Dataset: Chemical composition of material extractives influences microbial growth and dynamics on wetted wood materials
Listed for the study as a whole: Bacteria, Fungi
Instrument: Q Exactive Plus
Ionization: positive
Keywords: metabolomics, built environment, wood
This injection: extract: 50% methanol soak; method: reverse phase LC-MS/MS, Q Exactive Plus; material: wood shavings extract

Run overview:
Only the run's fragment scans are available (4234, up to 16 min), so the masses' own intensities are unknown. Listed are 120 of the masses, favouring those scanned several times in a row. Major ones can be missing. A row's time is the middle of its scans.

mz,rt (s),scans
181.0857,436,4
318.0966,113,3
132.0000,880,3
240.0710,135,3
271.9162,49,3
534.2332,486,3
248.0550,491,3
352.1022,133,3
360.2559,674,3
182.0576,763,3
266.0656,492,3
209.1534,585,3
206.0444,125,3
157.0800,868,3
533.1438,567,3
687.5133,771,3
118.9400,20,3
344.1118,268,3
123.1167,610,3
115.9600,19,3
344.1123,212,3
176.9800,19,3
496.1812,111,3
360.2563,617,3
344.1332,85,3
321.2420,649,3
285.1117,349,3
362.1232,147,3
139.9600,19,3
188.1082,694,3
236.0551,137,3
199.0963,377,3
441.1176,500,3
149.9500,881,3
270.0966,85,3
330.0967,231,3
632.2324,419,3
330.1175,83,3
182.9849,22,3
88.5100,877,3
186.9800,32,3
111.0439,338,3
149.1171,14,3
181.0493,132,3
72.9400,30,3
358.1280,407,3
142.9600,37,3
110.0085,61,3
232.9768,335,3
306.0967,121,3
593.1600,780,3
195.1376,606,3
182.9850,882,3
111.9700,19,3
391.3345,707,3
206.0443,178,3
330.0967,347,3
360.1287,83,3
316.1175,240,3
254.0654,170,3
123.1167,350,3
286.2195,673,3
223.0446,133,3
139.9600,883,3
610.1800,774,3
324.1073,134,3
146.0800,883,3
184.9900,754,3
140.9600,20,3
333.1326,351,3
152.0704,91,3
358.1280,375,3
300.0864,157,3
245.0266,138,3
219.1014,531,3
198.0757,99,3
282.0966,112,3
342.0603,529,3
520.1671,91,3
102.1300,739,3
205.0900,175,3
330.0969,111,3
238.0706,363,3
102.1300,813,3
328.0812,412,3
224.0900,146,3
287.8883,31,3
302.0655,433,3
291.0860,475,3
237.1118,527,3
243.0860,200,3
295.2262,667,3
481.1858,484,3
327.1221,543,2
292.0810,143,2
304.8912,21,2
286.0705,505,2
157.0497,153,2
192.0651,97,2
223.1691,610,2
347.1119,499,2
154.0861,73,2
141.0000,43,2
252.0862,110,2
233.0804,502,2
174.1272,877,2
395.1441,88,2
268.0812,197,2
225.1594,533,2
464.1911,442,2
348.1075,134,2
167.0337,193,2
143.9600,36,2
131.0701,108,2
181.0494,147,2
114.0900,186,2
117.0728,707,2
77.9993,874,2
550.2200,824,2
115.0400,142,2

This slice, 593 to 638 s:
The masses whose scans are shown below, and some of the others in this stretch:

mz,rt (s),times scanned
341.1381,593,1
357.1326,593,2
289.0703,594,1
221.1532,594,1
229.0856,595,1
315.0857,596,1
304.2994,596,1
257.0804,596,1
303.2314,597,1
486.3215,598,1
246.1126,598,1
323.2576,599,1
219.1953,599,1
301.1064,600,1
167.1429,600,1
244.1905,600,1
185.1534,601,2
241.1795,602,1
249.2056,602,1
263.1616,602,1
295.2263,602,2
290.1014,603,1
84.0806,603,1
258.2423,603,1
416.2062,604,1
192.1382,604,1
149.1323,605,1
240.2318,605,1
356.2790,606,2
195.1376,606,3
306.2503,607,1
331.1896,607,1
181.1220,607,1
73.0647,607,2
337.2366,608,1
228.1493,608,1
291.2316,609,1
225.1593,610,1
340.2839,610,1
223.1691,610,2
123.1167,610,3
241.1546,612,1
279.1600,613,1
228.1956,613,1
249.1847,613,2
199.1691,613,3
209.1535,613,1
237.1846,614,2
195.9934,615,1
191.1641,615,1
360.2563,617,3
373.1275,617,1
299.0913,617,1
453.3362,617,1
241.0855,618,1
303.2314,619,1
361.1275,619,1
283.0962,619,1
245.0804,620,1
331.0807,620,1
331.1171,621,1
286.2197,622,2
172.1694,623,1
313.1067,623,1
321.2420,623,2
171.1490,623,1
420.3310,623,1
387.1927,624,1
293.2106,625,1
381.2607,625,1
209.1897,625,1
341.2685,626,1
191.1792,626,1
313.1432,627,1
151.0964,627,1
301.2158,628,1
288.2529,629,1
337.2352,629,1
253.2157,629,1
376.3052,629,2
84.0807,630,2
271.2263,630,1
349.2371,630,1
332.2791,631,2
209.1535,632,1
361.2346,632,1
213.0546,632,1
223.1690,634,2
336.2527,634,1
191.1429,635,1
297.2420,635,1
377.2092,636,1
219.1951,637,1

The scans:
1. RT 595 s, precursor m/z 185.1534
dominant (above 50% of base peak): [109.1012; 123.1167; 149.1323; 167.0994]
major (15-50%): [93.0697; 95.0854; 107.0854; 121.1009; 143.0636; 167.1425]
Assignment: Ion C11H21O2+, likely [M+H]+ of C11H20O2; structure open. Estimated probability 0.98.
Peaks:
167.1425: C11H19O+ (H2O lost)
149.1323: C11H17+ (2 H2O lost)
123.1167: C9H15+ (C2H6O2 lost)
121.1009: C9H13+
109.1012: C8H13+ (C3H8O2 lost)
107.0854: C8H11+
95.0854: C7H11+ (C4H10O2 lost)
93.0697: C7H9+

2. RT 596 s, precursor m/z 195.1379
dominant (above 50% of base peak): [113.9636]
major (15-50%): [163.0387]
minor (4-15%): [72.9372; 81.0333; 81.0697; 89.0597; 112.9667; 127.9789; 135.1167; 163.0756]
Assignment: Ion C12H19O2+, likely [M+H]+ of C12H18O2; structure open. Some main peaks are unassigned, so the spectrum may be mixed.

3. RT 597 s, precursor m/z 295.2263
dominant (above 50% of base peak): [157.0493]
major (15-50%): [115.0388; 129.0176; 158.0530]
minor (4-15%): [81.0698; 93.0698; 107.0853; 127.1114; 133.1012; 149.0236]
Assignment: The ion is C18H31O3+. Some main peaks are unassigned, so the spectrum may be mixed.

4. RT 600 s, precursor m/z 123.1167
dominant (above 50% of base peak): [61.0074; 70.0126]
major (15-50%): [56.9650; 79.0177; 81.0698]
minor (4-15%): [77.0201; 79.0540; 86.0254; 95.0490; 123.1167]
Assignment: The ion is C9H15+. Possibly formed in the source. Some main peaks are unassigned, so the spectrum may be mixed.

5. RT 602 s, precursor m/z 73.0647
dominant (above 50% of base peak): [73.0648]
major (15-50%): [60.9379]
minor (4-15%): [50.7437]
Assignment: The ion is C4H9O+. This scan alone may not settle the call.

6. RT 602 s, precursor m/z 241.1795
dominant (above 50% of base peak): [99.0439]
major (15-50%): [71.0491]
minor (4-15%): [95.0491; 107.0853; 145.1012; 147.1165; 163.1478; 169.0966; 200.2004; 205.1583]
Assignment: Ion C14H25O3+, likely [M+H]+ of C14H24O3; structure open. Estimated probability 0.97.
Peaks:
205.1583: C14H21O+ (2 H2O lost)
163.1478: C12H19+ (C2H6O3 lost)
147.1165: C11H15+
145.1012: C11H13+
107.0853: C8H11+
99.0439: C5H7O2+
95.0491: C6H7O+
71.0491: C4H7O+

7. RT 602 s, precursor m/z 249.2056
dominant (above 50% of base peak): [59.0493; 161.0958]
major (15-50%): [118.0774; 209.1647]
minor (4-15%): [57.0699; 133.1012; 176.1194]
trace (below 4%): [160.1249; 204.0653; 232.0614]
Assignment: Small ions: 59.0493 C3H7O+, 57.0699 C4H9+.

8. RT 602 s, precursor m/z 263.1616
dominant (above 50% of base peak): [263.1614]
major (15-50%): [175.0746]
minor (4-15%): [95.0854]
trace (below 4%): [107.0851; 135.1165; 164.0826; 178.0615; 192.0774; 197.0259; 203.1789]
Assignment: Appears at about the same time as scan 6, and together they fit one molecule, C14H24O3, as [M+H]+ there and [M+Na]+ here. So this ion is probably C14H24NaO3+.

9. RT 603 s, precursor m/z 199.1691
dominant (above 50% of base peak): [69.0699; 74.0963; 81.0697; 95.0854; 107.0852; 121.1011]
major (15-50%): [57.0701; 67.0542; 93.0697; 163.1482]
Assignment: Ion C12H23O2+, likely [M+H]+ of C12H22O2; structure open. Estimated probability 0.92.
Peaks:
163.1482: C12H19+ (2 H2O lost)
121.1011: C9H13+
107.0852: C8H11+
95.0854: C7H11+
93.0697: C7H9+
81.0697: C6H9+
69.0699: C5H9+
67.0542: C5H7+
57.0701: C4H9+

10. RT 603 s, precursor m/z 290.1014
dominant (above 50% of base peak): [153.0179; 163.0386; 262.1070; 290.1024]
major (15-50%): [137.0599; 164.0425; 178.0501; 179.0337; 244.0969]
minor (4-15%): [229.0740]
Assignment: The ion is C15H16NO5+. Estimated probability 0.93.
Peaks:
290.1024: precursor
262.1070: C14H16NO4+ (CO lost)
244.0969: C14H14NO3+ (CH2O2 lost)
229.0740: C13H11NO3+•
179.0337: C9H7O4+
178.0501: C9H8NO3+
163.0386: C9H7O3+
153.0179: C7H5O4+
137.0599: C8H9O2+

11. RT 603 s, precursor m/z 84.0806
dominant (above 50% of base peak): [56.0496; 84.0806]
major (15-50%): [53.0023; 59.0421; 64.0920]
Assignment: The ion is C5H10N+. This scan alone may not settle the call. Estimated probability 0.98.
Candidates for C5H11NO [M+H-H2O]+, with the chance of each:
0.25 N-Butylformamide, CCCCNC=O
0.09 Isovaleramide, CC(C)CC(N)=O
0.06 N-Isobutylformamide, CC(C)CNC=O
0.04 N-propylacetamide, CCCNC(C)=O
0.04 Pentanamide, CCCCC(N)=O
0.52 something else
Peaks:
84.0806: precursor
56.0496: C3H6N+ (C2H4 lost)

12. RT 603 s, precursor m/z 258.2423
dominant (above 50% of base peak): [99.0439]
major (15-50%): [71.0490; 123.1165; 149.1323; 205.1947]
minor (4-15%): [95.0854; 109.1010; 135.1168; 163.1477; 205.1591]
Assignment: [M+NH4]+ of C15H28O2; best candidate, uncertain: CC(C)(O)C1CCC2(C)CCCC(C)(O)C2C1. Estimated probability 0.61.
Candidates for C15H28O2 [M+NH4]+, with the chance of each:
0.61 CC(C)(O)C1CCC2(C)CCCC(C)(O)C2C1
0.05 Auberganol, CC1C(O)CCC2(C)CCC(C(C)(C)O)CC12
0.04 Cyclonerodiol, CC(C)=CCCC(C)(O)C1CCC(C)(O)C1C
0.30 something else
Peaks:
205.1947: C15H25+ (2 H2O + NH3 lost)
163.1477: C12H19+
135.1168: C10H15+
123.1165: C9H15+
109.1010: C8H13+
99.0439: C5H7O2+
95.0854: C7H11+
71.0490: C4H7O+

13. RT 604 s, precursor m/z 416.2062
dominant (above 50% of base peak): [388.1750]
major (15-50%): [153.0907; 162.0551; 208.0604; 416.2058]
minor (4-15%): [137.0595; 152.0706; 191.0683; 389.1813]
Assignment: Losses from the precursor: C2H4 to 388.1750. Ranked ion formulas (unconfirmed): C23H30NO6+, score 0.86. If C23H30NO6+: assigned product ions: 388.1750 C21H26NO6+, 208.0604 C10H10NO4+, 162.0551 C9H8NO2+, 153.0907 C9H13O2+, 152.0706 C8H10NO2+, 137.0595 C8H9O2+.

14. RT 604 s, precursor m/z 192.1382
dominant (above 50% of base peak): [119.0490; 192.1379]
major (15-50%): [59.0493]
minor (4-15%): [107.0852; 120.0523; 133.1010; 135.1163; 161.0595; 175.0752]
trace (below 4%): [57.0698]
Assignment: The ion is C12H18NO+. Estimated probability 1.00. Class: Benzene and substituted derivatives.
Peaks:
192.1379: precursor
135.1163: C10H15+ (C2H3NO lost)
133.1010: C10H13+ (C2H5NO lost)
119.0490: C8H7O+ (C4H11N lost)
107.0852: C8H11+ (C4H7NO lost)
59.0493: C3H7O+

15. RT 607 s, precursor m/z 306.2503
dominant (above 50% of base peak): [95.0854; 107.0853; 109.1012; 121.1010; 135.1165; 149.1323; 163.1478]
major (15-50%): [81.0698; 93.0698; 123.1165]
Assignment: Small ions: 123.1165 C9H15+, 109.1012 C8H13+, 95.0854 C7H11+, 93.0698 C7H9+, 81.0698 C6H9+.

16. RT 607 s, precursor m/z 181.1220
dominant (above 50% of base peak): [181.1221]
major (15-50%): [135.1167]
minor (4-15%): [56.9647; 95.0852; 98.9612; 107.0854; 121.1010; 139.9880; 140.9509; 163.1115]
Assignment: Ion C11H17O2+, likely [M+H]+ of C11H16O2; structure open. Estimated probability 0.95.
Candidates for C11H16O2 [M+H]+, with the chance of each:
0.15 Dihydroactinidiolide, CC1(C)CCCC2(C)OC(=O)C=C12
0.85 something else
Peaks:
181.1221: precursor
163.1115: C11H15O+ (H2O lost)
135.1167: C10H15+ (CH2O2 lost)
121.1010: C9H13+ (C2H4O2 lost)
107.0854: C8H11+ (C3H6O2 lost)
95.0852: C7H11+ (C4H6O2 lost)

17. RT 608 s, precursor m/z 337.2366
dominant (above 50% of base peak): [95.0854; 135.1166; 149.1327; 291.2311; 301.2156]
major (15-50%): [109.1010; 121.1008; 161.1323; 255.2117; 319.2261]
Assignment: The ion is C20H33O4+. Estimated probability 1.00. Class: Prenol lipids.
Peaks:
319.2261: C20H31O3+ (H2O lost)
301.2156: C20H29O2+ (2 H2O lost)
291.2311: C19H31O2+ (CH2O2 lost)
255.2117: C19H27+
161.1323: C12H17+
149.1327: C11H17+
135.1166: C10H15+
121.1008: C9H13+
109.1010: C8H13+
95.0854: C7H11+

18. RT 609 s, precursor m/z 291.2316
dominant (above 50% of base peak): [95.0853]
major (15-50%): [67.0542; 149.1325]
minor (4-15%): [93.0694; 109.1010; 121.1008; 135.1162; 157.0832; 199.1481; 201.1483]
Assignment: The ion is C19H31O2+. Estimated probability 0.99.
Peaks:
149.1325: C11H17+
135.1162: C10H15+
121.1008: C9H13+
109.1010: C8H13+
95.0853: C7H11+
93.0694: C7H9+
67.0542: C5H7+

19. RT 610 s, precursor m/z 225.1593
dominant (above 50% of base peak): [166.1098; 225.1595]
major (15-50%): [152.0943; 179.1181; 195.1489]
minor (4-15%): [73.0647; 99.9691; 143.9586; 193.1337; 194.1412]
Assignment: Ion C12H21N2O2+, likely [M+H]+ of C12H20N2O2; structure open. Estimated probability 0.78.
Candidates for C12H20N2O2 [M+H]+, with the chance of each:
0.14 Aspergillic acid, CCC(C)c1cnc(CC(C)C)c(=O)n1O
0.86 something else
Peaks:
225.1595: precursor
195.1489: C11H19N2O+ (CH2O lost)
194.1412: C11H18N2O+•
193.1337: C11H17N2O+ (CH4O lost)
179.1181: C10H15N2O+ (C2H6O lost)
166.1098: C9H14N2O+•
152.0943: C8H12N2O+•
73.0647: C4H9O+

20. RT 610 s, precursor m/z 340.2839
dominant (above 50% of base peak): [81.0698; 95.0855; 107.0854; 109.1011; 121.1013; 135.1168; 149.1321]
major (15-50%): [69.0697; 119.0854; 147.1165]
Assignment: Ion C20H38NO3+, likely [M+NH4]+ of C20H34O3; structure open. Estimated probability 0.94.
Peaks:
149.1321: C11H17+
147.1165: C11H15+
135.1168: C10H15+
121.1013: C9H13+
119.0854: C9H11+
109.1011: C8H13+
107.0854: C8H11+
95.0855: C7H11+
81.0698: C6H9+
69.0697: C5H9+

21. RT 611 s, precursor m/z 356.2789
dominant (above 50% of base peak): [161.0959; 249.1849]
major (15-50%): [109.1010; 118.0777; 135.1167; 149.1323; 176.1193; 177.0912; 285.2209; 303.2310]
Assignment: Ion C20H38NO4+, likely [M+NH4]+ of C20H34O4; structure open. Estimated probability 0.99.
Candidates for C20H34O4 [M+NH4]+, with the chance of each:
0.10 CC(CCC1(C)C(C)CCC2(CO)C(CO)=CCCC21)CC(=O)O
0.90 something else
Peaks:
303.2310: C20H31O2+ (2 H2O + NH3 lost)
285.2209: C20H29O+
177.0912: C11H13O2+
176.1193: C12H16O+•
161.0959: C11H13O+
149.1323: C11H17+
135.1167: C10H15+
118.0777: C9H10+•
109.1010: C8H13+

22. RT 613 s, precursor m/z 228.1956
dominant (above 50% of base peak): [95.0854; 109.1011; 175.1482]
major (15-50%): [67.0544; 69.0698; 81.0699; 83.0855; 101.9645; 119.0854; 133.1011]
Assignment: The ion is C13H26NO2+. Estimated probability 1.00. Class: Fatty Acyls.
Peaks:
175.1482: C13H19+ (2 H2O + NH3 lost)
133.1011: C10H13+
119.0854: C9H11+
109.1011: C8H13+
95.0854: C7H11+
83.0855: C6H11+
81.0699: C6H9+
69.0698: C5H9+
67.0544: C5H7+

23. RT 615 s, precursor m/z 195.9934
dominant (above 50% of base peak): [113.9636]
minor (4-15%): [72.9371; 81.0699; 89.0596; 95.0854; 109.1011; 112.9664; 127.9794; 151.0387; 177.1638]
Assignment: No annotation.

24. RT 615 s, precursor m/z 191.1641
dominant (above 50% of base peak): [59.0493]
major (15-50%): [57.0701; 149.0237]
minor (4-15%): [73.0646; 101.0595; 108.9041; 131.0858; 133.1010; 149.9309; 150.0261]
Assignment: Ion C10H23O3+, likely [M+H]+ of C10H22O3; structure open. Estimated probability 0.95. Class: Organooxygen compounds.
Candidates for C10H22O3 [M+H]+, with the chance of each:
0.17 1-(1-butoxypropan-2-yloxy)propan-2-ol, CCCCOCC(C)OCC(C)O
0.03 3-(3-butoxypropoxy)propan-1-ol, CCCCOCCCOCCCO (in silico)
0.80 something else
Peaks:
101.0595: C5H9O2+
73.0646: C4H9O+
59.0493: C3H7O+
57.0701: C4H9+

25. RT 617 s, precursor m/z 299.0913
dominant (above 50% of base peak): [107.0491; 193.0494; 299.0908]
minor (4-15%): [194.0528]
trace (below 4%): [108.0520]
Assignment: Ion C17H15O5+, likely [M+H]+ of C17H14O5; structure open. Estimated probability 1.00. Class: Benzopyrans.
Peaks:
299.0908: precursor
193.0494: C10H9O4+
107.0491: C7H7O+

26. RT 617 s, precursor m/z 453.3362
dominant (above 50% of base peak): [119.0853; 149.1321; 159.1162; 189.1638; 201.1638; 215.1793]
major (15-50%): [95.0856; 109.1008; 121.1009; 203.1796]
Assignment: Precursor ion composition C30H45O3+; no structure assigned.
Peaks:
215.1793: C16H23+
203.1796: C15H23+
201.1638: C15H21+
189.1638: C14H21+
159.1162: C12H15+
149.1321: C11H17+
121.1009: C9H13+
119.0853: C9H11+
109.1008: C8H13+
95.0856: C7H11+

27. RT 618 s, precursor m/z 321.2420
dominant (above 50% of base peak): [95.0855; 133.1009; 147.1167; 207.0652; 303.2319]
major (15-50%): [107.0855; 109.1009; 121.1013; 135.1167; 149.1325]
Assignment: The ion is C20H33O3+. Estimated probability 1.00.
Peaks:
303.2319: C20H31O2+ (H2O lost)
149.1325: C11H17+
147.1167: C11H15+
135.1167: C10H15+
133.1009: C10H13+
121.1013: C9H13+
109.1009: C8H13+
107.0855: C8H11+
95.0855: C7H11+

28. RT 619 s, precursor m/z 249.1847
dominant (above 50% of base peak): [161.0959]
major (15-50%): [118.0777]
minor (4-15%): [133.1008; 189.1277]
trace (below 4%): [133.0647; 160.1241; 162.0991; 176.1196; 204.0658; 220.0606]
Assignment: The ion is C16H25O2+. Possibly formed in the source. Estimated probability 0.98.
Peaks:
189.1277: C13H17O+ (C3H8O lost)
161.0959: C11H13O+ (C5H12O lost)
133.1008: C10H13+
118.0777: C9H10+•

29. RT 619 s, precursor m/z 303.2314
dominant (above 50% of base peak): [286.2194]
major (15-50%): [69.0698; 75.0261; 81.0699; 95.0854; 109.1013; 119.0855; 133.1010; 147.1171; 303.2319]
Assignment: The ion is C20H31O2+. Estimated probability 1.00.
Peaks:
303.2319: precursor
147.1171: C11H15+
133.1010: C10H13+
119.0855: C9H11+
109.1013: C8H13+
95.0854: C7H11+
81.0699: C6H9+
69.0698: C5H9+

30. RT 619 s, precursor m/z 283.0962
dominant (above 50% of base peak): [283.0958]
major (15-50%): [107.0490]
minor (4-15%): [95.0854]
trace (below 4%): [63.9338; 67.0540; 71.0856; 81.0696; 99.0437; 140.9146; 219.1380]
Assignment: The ion is C17H15O4+. Estimated probability 1.00.
Peaks:
283.0958: precursor
107.0490: C7H7O+
99.0437: C5H7O2+
81.0696: C6H9+
67.0540: C5H7+

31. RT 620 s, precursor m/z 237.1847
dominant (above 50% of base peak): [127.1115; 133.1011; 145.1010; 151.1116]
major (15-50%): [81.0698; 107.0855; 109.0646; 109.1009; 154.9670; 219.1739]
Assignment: The ion is C15H25O2+. Estimated probability 1.00.
Peaks:
219.1739: C15H23O+ (H2O lost)
151.1116: C10H15O+ (C5H10O lost)
133.1011: C10H13+
127.1115: C8H15O+
109.1009: C8H13+
109.0646: C7H9O+
107.0855: C8H11+
81.0698: C6H9+

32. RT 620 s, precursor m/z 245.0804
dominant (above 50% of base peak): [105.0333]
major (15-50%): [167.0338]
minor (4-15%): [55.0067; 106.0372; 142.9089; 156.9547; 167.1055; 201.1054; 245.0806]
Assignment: The ion is C14H13O4+. Estimated probability 1.00.
Peaks:
245.0806: precursor
167.0338: C8H7O4+ (C6H6 lost)
105.0333: C7H5O+

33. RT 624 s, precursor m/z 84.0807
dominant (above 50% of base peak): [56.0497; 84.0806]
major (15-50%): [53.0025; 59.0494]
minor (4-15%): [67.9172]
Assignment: Ion C5H10N+, likely [M+H]+ of C5H9N; structure open. Estimated probability 0.94.
Candidates for C5H9N [M+H]+, with the chance of each:
0.18 Pentanenitrile, CCCCC#N
0.06 2-Methylbutyronitrile, CCC(C)C#N
0.04 1-methyl-1-azaspiro[2.2]pentane, CN1CC12CC2
0.72 something else
Peaks:
84.0806: precursor
56.0497: C3H6N+ (C2H4 lost)

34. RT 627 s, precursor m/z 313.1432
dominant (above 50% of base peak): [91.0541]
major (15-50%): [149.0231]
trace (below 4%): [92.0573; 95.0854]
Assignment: [M+H]+ of C19H20O4: Benzyl butyl phthalate, CCCCOC(=O)c1ccccc1C(=O)OCc1ccccc1, or an isomer much like it. Estimated probability 0.94. Class: Benzene and substituted derivatives.
Peaks:
149.0231: C8H5O3+
91.0541: C7H7+

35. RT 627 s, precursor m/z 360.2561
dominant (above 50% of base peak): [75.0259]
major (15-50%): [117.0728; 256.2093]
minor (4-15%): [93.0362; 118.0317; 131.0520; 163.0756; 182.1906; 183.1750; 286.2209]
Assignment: Formula only (level 4): C19H37NO3S, [M+H]+.
Peaks:
286.2209: C16H32NOS+ (C3H6O2 lost)
256.2093: C15H30NS+
183.1750: C12H23O+
182.1906: C12H24N+
163.0756: C10H11O2+
131.0520: C6H11OS+
118.0317: C4H8NOS+
117.0728: C6H13S+
93.0362: C3H9OS+
75.0259: C3H7S+

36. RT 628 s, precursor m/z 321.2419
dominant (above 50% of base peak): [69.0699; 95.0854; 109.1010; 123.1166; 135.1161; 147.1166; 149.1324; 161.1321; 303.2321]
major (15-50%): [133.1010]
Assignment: The ion is C20H33O3+. Estimated probability 1.00.
Candidates for C20H32O3 [M+H]+, with the chance of each:
0.06 6-Oxocativic acid, CC1=CC(=O)C2C(C)(C)CCCC2(C)C1CCC(C)CC(=O)O
0.05 Grindelic acid, CC1=CCC2C(C)(C)CCCC2(C)C12CCC(C)(CC(=O)O)O2
0.89 something else
Peaks:
303.2321: C20H31O2+ (H2O lost)
161.1321: C12H17+
149.1324: C11H17+
147.1166: C11H15+
135.1161: C10H15+
133.1010: C10H13+
123.1166: C9H15+
109.1010: C8H13+
95.0854: C7H11+
69.0699: C5H9+

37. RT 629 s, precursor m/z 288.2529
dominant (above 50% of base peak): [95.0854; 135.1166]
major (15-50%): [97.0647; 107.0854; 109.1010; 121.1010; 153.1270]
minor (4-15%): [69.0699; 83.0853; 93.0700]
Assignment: Ion C16H34NO3+, likely [M+NH4]+ of C16H30O3; structure open. Estimated probability 0.87.
Candidates for C16H30O3 [M+NH4]+, with the chance of each:
0.18 7-(2-hydroxyethoxy)-2,4,7,9-tetramethyldec-5-yn-4-ol, CC(C)CC(C)(O)C#CC(C)(CC(C)C)OCCO
0.82 something else
Peaks:
153.1270: C10H17O+
135.1166: C10H15+
121.1010: C9H13+
109.1010: C8H13+
107.0854: C8H11+
97.0647: C6H9O+
95.0854: C7H11+
93.0700: C7H9+
83.0853: C6H11+
69.0699: C5H9+

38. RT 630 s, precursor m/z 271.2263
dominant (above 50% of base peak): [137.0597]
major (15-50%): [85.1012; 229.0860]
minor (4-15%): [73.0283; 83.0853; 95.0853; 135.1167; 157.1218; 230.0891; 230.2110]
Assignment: Ion formula probably C16H31O3+. Another ion of the same compound would help confirm this.

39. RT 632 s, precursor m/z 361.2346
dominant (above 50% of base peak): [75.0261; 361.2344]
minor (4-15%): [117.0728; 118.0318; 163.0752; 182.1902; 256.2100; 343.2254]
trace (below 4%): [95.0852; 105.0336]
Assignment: Ion formula probably C22H33O4+. This scan alone may not settle the call.

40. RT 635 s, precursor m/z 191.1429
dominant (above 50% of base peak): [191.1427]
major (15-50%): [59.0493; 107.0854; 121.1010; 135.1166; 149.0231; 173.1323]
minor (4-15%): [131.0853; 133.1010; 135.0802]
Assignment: The ion is C13H19O+. Estimated probability 1.00.
Peaks:
191.1427: precursor
173.1323: C13H17+ (H2O lost)
135.1166: C10H15+ (C3H4O lost)
135.0802: C9H11O+ (C4H8 lost)
133.1010: C10H13+ (C3H6O lost)
131.0853: C10H11+ (C3H8O lost)
121.1010: C9H13+ (C4H6O lost)
107.0854: C8H11+ (C5H8O lost)
59.0493: C3H7O+

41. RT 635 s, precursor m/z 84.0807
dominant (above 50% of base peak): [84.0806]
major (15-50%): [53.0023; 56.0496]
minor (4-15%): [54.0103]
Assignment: The ion is C5H10N+. Estimated probability 1.00.
Peaks:
84.0806: precursor
56.0496: C3H6N+ (C2H4 lost)

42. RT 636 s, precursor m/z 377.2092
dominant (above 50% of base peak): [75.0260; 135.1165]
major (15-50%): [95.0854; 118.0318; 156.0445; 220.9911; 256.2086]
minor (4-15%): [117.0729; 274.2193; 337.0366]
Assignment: Ion formula probably C20H34KO4+. Another ion of the same compound would help confirm this. Some main peaks are unassigned, so the spectrum may be mixed.

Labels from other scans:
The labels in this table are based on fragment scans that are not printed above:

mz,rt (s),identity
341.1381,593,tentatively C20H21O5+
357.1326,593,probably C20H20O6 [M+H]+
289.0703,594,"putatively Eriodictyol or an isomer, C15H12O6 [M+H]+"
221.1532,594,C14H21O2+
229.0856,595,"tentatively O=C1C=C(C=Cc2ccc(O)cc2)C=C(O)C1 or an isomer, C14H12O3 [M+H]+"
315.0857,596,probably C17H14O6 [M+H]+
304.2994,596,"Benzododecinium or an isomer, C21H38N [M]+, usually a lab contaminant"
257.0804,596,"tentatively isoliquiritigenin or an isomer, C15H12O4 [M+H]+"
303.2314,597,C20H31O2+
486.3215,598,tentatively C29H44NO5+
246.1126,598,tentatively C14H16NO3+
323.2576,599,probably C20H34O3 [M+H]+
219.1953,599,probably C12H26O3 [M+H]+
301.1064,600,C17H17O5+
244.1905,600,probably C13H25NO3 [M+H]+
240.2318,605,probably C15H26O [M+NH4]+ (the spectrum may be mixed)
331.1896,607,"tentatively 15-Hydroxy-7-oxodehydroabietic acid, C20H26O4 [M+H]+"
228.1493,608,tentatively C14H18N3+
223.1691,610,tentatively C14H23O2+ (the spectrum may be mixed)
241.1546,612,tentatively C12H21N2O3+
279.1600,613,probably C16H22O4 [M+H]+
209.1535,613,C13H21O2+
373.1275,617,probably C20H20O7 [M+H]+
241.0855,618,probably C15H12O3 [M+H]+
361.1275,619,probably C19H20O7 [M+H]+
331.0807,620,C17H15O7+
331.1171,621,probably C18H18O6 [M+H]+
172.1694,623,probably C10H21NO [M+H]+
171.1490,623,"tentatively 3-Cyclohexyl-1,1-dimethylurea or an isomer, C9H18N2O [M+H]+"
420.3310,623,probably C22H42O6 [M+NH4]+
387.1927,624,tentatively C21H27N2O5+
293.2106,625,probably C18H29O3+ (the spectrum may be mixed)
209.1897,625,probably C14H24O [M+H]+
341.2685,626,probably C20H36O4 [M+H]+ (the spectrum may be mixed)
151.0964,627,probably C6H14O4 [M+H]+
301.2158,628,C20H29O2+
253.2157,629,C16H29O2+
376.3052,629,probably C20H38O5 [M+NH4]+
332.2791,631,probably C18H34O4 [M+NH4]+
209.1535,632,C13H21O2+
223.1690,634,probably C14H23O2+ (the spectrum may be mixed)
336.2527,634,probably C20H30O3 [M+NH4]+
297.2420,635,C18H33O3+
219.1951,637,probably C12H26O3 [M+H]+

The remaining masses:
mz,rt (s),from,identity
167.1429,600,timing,probably [M+H-H2O]+ of the molecule that gives 185.1534 (C11H20O2)
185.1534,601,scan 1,probably C11H20O2 [M+H]+
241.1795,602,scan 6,probably C14H24O3 [M+H]+
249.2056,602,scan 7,no label
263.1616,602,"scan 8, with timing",probably [M+Na]+ of the molecule that gives 241.1795 (C14H24O3)
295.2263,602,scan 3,probably C18H31O3+ (the spectrum may be mixed)
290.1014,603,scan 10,C15H16NO5+
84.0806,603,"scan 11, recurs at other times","probably C5H10N+ (perhaps background, or a peak's tail)"
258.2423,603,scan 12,"tentatively CC(C)(O)C1CCC2(C)CCCC(C)(O)C2C1, C15H28O2 [M+NH4]+"
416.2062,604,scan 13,no label
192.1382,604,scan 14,C12H18NO+
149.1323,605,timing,probably [M+H-2H2O]+ of the molecule that gives 185.1534 (C11H20O2)
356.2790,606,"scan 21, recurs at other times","probably C20H34O4 [M+NH4]+ (perhaps background, or a peak's tail)"
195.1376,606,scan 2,probably C12H18O2 [M+H]+ (the spectrum may be mixed)
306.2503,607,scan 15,no label
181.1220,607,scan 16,probably C11H16O2 [M+H]+
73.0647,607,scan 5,probably C4H9O+
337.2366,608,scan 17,C20H33O4+
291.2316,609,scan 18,C19H31O2+
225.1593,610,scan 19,probably C12H20N2O2 [M+H]+
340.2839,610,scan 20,probably C20H34O3 [M+NH4]+
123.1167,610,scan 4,probably C9H15+ (the spectrum may be mixed)
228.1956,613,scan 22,C13H26NO2+
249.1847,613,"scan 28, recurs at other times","C16H25O2+ (perhaps background, or a peak's tail)"
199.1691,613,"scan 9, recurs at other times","probably C12H22O2 [M+H]+ (perhaps background, or a peak's tail)"
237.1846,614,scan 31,C15H25O2+
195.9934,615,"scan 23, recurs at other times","no label (perhaps background, or a peak's tail)"
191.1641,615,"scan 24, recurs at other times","probably C10H22O3 [M+H]+ (perhaps background, or a peak's tail)"
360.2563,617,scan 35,probably C19H37NO3S [M+H]+
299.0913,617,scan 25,probably C17H14O5 [M+H]+
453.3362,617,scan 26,C30H45O3+
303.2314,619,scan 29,C20H31O2+
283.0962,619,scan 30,C17H15O4+
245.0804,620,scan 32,C14H13O4+
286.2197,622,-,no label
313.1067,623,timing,probably [M+H-H2O]+ of the molecule that gives 331.1171 (C18H18O6)
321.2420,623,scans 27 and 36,C20H33O3+
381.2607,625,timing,probably [M+Na]+ of the molecule that gives 376.3052 (C20H38O5)
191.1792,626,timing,probably [M+H-H2O]+ of the molecule that gives 209.1897 (C14H24O)
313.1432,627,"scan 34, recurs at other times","Benzyl butyl phthalate or an isomer, C19H20O4 [M+H]+, usually a lab contaminant (perhaps background, or a peak's tail)"
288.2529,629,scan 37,probably C16H30O3 [M+NH4]+
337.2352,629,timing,probably [M+Na]+ of the molecule that gives 332.2791 (C18H34O4)
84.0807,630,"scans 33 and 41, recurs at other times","probably C5H9N [M+H]+ (perhaps background, or a peak's tail)"
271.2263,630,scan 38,tentatively C16H31O3+
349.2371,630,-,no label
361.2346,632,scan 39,tentatively C22H33O4+
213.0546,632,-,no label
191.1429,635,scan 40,C13H19O+
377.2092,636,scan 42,tentatively C20H34KO4+ (the spectrum may be mixed)

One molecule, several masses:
- At 601 s, 3 masses probably come from one molecule, C11H20O2: 185.1534 [M+H]+, 167.1429 [M+H-H2O]+ and 149.1323 [M+H-2H2O]+.
- At 602 s, 2 masses probably come from one molecule, C14H24O3: 241.1795 [M+H]+ and 263.1616 [M+Na]+.
- At 621 s, 2 masses probably come from one molecule, C18H18O6: 331.1171 [M+H]+ and 313.1067 [M+H-H2O]+.
- At 625 s, 2 masses probably come from one molecule, C14H24O: 209.1897 [M+H]+ and 191.1792 [M+H-H2O]+.
- At 629 s, 2 masses probably come from one molecule, C20H38O5: 376.3052 [M+NH4]+ and 381.2607 [M+Na]+.
- At 631 s, 2 masses probably come from one molecule, C18H34O4: 332.2791 [M+NH4]+ and 337.2352 [M+Na]+.